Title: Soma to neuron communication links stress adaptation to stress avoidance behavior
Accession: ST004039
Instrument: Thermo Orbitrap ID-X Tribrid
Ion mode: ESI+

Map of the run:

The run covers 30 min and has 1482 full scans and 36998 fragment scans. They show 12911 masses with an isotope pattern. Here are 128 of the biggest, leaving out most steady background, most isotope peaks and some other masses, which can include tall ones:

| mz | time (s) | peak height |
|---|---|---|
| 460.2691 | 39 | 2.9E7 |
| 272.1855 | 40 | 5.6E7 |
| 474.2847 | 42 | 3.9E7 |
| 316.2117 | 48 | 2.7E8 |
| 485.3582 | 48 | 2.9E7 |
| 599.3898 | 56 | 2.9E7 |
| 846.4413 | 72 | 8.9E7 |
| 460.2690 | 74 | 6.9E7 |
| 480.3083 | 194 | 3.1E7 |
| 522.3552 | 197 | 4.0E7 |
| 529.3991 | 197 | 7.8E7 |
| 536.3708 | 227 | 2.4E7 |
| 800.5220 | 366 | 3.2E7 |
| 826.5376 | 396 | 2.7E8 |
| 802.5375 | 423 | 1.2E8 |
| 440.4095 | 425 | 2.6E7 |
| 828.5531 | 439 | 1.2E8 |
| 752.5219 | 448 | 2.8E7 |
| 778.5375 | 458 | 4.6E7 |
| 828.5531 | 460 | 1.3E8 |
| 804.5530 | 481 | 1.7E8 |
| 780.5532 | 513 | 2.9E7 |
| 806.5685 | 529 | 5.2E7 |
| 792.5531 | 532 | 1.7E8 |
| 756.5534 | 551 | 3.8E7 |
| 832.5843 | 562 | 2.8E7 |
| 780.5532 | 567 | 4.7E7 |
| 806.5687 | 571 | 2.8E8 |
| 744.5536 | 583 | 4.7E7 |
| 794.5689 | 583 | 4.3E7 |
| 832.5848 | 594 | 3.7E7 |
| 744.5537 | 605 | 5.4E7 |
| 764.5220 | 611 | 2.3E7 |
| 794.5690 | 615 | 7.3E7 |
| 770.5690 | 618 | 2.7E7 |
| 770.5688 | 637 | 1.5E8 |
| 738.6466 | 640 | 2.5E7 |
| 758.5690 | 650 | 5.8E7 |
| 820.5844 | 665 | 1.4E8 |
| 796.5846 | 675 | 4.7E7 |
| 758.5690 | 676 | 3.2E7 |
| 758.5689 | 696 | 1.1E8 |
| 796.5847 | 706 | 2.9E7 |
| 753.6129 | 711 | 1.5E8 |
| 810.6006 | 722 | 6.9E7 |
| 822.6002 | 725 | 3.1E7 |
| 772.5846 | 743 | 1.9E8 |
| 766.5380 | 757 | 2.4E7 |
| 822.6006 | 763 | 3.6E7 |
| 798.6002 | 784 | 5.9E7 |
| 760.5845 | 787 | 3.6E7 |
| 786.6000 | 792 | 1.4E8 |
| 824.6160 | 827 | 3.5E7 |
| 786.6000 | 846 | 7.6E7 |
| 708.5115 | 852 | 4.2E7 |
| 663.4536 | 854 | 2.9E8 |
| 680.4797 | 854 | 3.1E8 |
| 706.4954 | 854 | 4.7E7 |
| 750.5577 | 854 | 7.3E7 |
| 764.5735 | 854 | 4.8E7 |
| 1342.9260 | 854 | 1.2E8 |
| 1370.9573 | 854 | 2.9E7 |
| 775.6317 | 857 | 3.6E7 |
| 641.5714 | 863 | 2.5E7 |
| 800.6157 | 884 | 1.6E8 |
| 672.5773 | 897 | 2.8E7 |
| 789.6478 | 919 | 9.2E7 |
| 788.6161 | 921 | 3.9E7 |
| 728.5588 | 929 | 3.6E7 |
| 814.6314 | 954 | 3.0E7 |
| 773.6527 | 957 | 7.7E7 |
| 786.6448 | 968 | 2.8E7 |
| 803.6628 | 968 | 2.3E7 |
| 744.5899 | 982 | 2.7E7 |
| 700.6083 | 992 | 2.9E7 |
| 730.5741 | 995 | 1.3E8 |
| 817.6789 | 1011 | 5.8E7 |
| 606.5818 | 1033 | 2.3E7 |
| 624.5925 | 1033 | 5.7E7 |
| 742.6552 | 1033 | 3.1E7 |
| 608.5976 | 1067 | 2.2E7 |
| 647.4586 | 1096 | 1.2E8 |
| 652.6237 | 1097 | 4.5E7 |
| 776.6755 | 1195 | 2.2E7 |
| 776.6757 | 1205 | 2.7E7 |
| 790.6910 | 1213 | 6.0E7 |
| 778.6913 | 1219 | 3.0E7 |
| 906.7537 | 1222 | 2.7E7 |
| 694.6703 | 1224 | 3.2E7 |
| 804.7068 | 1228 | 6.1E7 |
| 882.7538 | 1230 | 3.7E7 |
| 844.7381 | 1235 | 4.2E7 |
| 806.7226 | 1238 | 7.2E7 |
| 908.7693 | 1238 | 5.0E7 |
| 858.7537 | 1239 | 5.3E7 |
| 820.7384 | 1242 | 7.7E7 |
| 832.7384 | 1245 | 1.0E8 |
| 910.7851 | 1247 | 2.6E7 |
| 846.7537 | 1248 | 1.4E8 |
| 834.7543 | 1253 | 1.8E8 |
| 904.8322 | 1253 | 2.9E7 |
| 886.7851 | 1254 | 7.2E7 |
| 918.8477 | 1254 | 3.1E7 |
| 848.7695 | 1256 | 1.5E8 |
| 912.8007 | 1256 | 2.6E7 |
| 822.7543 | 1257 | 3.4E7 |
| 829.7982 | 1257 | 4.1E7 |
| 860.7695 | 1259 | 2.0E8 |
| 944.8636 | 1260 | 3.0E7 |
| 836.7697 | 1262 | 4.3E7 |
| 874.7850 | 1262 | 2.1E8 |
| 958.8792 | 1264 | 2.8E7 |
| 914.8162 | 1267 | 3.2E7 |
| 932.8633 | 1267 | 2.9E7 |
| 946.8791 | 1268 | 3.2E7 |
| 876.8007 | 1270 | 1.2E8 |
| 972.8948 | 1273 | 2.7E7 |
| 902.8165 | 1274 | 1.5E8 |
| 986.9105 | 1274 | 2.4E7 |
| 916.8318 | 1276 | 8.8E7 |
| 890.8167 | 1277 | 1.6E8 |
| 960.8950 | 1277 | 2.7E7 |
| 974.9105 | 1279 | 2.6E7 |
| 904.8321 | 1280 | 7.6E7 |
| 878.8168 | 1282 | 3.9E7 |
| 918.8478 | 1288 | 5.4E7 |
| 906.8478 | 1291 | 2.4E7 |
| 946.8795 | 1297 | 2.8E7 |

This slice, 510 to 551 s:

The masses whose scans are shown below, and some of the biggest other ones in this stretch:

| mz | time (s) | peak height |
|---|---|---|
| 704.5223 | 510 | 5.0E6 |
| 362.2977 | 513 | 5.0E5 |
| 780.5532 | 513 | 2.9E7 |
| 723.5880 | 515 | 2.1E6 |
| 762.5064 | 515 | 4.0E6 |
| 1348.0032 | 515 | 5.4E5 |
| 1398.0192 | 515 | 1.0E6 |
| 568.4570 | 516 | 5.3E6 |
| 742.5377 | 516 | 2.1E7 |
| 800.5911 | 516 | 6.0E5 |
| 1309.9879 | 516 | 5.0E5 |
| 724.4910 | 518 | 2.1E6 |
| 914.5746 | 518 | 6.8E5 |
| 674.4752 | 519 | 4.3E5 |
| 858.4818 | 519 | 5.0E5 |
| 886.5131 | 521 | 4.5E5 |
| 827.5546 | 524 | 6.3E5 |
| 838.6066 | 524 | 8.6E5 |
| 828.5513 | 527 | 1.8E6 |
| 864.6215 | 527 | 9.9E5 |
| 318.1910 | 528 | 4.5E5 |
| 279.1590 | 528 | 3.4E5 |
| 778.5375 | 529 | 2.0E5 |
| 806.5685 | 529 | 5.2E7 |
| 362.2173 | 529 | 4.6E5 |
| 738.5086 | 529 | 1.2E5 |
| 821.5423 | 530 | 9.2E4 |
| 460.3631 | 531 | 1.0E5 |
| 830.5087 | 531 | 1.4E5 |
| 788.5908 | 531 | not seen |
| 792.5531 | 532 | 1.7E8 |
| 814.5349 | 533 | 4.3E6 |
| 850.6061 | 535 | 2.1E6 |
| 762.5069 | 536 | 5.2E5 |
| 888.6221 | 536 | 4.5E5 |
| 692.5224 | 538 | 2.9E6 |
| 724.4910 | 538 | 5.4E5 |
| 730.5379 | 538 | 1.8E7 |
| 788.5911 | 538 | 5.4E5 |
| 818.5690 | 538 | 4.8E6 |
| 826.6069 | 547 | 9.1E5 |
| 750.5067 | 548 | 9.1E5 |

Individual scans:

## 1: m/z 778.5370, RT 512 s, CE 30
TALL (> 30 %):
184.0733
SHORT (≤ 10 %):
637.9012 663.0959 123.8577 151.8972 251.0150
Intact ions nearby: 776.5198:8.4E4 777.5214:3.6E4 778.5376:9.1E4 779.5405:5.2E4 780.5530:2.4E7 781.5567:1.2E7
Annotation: PC 36:6, C44H76NO8P, [M+H]+; phosphatidylcholine by its class-specific fragments. Only the total of carbons and double bonds is known.
Peak formulas, by exact mass:
m/z 184.0733 C5H15NO4P+

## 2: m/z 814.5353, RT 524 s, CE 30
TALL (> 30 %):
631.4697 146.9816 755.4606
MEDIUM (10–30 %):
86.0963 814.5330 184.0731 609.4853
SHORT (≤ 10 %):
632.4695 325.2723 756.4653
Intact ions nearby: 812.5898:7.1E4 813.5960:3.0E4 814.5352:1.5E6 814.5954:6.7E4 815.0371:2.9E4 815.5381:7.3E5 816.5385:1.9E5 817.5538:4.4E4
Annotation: C45H78NNaO8P+; most likely C45H78NO8P as [M+Na]+. No structure assigned. Class: Glycerophospholipids.
Peak formulas, by exact mass:
m/z 86.0963 C5H12N+
m/z 146.9816 C2H5NaO4P+
m/z 325.2723 C20H37O3+
m/z 755.4606 C42H69NaO8P+ (C3H9N lost)
m/z 814.5330 C45H78NNaO8P+ precursor

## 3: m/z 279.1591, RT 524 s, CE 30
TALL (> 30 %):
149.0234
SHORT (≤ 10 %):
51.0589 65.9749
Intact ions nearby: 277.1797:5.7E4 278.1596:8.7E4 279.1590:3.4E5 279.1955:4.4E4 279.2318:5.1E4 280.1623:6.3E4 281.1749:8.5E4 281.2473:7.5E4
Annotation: Composition C16H23O4+; not identified further. Class: Benzene and substituted derivatives.
Structure candidates for C16H22O4 [M+H]+, most likely first:
0.26 Dibutyl phthalate, CCCCOC(=O)c1ccccc1C(=O)OCCCC
0.05 Octyl hydrogen phthalate, CCCCCCCCOC(=O)c1ccccc1C(=O)O
0.04 Diisobutyl phthalate, CC(C)COC(=O)c1ccccc1C(=O)OCC(C)C
0.65 something else
Peak formulas, by exact mass:
m/z 149.0234 C8H5O3+

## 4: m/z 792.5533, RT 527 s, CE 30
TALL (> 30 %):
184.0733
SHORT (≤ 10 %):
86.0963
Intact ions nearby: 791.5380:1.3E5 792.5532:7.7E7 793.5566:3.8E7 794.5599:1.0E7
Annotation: Appears at about the same time as scan 2, and the two masses fit one molecule, C45H78NO8P, as [M+Na]+ there and [M+H]+ here. The ion is then C45H79NO8P+.
Peak formulas, by exact mass:
m/z 184.0733 C5H15NO4P+

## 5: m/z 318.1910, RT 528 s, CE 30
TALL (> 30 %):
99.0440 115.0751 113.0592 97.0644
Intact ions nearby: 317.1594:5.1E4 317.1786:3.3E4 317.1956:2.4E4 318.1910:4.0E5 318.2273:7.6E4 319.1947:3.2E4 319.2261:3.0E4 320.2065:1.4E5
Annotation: Composition C15H28NO6+; not identified further.
Peak formulas, by exact mass:
m/z 97.0644 C6H9O+
m/z 99.0440 C5H7O2+
m/z 113.0592 C6H9O2+
m/z 115.0751 C6H11O2+

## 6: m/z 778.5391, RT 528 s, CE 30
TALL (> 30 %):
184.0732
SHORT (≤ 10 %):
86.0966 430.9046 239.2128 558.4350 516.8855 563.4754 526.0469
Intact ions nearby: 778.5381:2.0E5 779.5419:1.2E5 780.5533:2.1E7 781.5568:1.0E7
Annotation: phosphatidylcholine; PC 36:6; C44H76NO8P; [M+H]+.
Peak formulas, by exact mass:
m/z 86.0966 C5H12N+
m/z 184.0732 C5H15NO4P+

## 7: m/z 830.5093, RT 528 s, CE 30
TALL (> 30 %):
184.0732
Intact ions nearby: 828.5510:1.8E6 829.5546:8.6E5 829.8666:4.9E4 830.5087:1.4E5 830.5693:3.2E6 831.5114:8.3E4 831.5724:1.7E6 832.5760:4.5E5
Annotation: Best ion formula, uncertain: C45H78KNO8P+. The spectrum may be mixed.

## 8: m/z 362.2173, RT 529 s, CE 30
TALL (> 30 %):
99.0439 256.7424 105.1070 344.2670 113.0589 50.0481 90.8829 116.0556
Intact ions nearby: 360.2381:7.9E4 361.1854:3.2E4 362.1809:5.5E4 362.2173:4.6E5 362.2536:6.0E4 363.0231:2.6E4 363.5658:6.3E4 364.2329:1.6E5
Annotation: Composition C17H32NO7+; not identified further. This scan alone may not settle the call. Some main peaks are unassigned, so the spectrum may be mixed.

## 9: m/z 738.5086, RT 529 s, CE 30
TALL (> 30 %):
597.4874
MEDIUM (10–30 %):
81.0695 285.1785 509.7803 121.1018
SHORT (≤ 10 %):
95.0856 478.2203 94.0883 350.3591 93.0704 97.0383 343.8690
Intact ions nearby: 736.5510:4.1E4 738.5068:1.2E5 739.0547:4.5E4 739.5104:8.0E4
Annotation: phosphatidylethanolamine; PE 36:5; C41H72NO8P; [M+H]+.
Peak formulas, by exact mass:
m/z 81.0695 C6H9+
m/z 93.0704 C7H9+
m/z 95.0856 C7H11+
m/z 121.1018 C9H13+
m/z 597.4874 C39H65O4+

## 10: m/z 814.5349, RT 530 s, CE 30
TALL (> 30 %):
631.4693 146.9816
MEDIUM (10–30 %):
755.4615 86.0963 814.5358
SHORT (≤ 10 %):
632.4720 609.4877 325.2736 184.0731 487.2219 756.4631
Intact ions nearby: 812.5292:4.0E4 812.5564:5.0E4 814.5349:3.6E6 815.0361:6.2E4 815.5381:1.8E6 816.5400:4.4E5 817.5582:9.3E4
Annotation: C45H78NNaO8P+; most likely C45H78NO8P as [M+Na]+. No structure assigned. Class: Glycerophospholipids.
Peak formulas, by exact mass:
m/z 86.0963 C5H12N+
m/z 146.9816 C2H5NaO4P+
m/z 325.2736 C20H37O3+
m/z 487.2219 C25H37NaO6P+
m/z 609.4877 C40H65O4+
m/z 755.4615 C42H69NaO8P+ (C3H9N lost)
m/z 814.5358 C45H78NNaO8P+ precursor

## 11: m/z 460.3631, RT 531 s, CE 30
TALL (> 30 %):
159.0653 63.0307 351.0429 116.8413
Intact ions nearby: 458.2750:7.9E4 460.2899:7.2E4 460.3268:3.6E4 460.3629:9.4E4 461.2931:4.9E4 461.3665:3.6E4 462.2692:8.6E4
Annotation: Composition C25H50NO6+; not identified further. This scan alone may not settle the call. The spectrum may be mixed.
Peak formulas, by exact mass:
m/z 159.0653 C7H11O4+

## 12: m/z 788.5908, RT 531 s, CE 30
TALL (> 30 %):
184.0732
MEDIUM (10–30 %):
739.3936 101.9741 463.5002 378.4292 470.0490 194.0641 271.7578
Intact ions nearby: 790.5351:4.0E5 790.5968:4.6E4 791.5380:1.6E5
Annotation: Best ion formula, uncertain: C42H83N3O8P+. Another ion of the same compound would help confirm this.

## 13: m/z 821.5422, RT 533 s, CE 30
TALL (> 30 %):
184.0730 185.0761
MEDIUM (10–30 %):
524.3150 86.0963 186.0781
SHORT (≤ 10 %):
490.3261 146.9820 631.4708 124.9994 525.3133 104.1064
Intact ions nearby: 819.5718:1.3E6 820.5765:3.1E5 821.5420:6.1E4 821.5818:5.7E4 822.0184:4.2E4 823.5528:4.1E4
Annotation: Small ions: 104.1064 C5H14NO+, 86.0963 C5H12N+. The spectrum may be mixed.

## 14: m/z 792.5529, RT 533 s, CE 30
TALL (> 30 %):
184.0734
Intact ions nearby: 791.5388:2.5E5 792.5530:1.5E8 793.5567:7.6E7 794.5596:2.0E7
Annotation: Appears at about the same time as scan 2, and together they fit one molecule, C45H78NO8P, as [M+Na]+ there and [M+H]+ here. The ion is then C45H79NO8P+.
Peak formulas, by exact mass:
m/z 184.0734 C5H15NO4P+

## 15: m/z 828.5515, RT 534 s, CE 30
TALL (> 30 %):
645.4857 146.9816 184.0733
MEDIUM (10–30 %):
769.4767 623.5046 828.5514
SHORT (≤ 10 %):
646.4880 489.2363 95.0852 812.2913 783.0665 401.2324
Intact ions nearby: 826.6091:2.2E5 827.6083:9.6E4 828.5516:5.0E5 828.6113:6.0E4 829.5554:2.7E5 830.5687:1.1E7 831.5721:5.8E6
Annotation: C46H80NNaO8P+; most likely C46H80NO8P as [M+Na]+. No structure assigned. Class: Glycerophospholipids.
Peak formulas, by exact mass:
m/z 95.0852 C7H11+
m/z 146.9816 C2H5NaO4P+
m/z 489.2363 C25H39NaO6P+
m/z 623.5046 C44H65NO+•
m/z 769.4767 C43H71NaO8P+ (C3H9N lost)
m/z 828.5514 C46H80NNaO8P+ precursor

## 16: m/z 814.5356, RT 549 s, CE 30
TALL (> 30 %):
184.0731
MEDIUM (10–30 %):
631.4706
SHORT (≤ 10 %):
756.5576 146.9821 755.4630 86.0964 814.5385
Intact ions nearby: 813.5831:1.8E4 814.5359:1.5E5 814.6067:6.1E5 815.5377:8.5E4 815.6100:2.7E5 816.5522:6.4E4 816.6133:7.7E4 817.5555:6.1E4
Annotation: Best ion formula, uncertain: C45H78NNaO8P+. Class: Glycerophospholipids. The spectrum may be mixed.
Peak formulas, by exact mass:
m/z 86.0964 C5H12N+
m/z 146.9821 C2H5NaO4P+
m/z 631.4706 C42H63O4+
m/z 755.4630 C42H69NaO8P+ (C3H9N lost)
m/z 814.5385 C45H78NNaO8P+ precursor

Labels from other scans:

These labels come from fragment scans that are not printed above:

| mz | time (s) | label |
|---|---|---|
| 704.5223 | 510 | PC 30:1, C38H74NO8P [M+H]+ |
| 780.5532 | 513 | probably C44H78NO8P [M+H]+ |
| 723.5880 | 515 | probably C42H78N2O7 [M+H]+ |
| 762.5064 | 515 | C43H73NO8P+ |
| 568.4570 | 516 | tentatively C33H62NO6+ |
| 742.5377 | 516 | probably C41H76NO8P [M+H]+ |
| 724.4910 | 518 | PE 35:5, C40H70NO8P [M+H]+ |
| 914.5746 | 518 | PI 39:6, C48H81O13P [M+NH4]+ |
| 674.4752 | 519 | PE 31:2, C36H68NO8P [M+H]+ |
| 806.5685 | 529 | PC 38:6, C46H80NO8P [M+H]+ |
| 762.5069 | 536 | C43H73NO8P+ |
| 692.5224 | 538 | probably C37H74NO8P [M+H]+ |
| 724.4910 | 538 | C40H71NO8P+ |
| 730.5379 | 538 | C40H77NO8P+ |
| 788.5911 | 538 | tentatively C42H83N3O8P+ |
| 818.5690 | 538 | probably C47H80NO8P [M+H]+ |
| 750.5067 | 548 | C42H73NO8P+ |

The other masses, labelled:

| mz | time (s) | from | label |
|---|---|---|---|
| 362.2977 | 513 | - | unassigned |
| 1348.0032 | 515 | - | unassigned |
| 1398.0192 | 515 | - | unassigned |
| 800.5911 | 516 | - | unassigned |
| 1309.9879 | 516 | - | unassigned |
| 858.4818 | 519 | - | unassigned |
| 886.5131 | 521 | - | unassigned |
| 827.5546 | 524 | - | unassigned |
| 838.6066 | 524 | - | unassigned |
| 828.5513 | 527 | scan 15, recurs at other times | probably C46H80NO8P [M+Na]+ (perhaps background, or a peak's tail) |
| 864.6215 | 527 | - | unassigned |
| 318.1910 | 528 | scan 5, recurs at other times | C15H28NO6+ (perhaps background, or a peak's tail) |
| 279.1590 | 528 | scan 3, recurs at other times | C16H23O4+ (perhaps background, or a peak's tail) |
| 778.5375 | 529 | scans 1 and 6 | PC 36:6, C44H76NO8P [M+H]+ |
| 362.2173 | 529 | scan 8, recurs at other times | probably C17H32NO7+ (the spectrum may be mixed) (perhaps background, or a peak's tail) |
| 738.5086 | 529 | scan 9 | PE 36:5, C41H72NO8P [M+H]+ |
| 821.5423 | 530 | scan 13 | unassigned |
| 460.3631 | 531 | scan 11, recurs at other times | probably C25H50NO6+ (the spectrum may be mixed) (perhaps background, or a peak's tail) |
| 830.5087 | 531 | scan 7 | tentatively C45H78KNO8P+ (the spectrum may be mixed) |
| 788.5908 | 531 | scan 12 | tentatively C42H83N3O8P+ (not in the survey scan, so doubtful) |
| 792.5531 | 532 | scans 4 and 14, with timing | probably [M+H]+ of the molecule that gives 814.5349 (C45H78NO8P) |
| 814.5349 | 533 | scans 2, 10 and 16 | probably C45H78NO8P [M+Na]+ |
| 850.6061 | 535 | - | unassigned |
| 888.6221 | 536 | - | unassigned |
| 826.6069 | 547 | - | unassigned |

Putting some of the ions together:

- At 533 s, 2 masses probably come from one molecule, C45H78NO8P: 814.5349 [M+Na]+ and 792.5531 [M+H]+.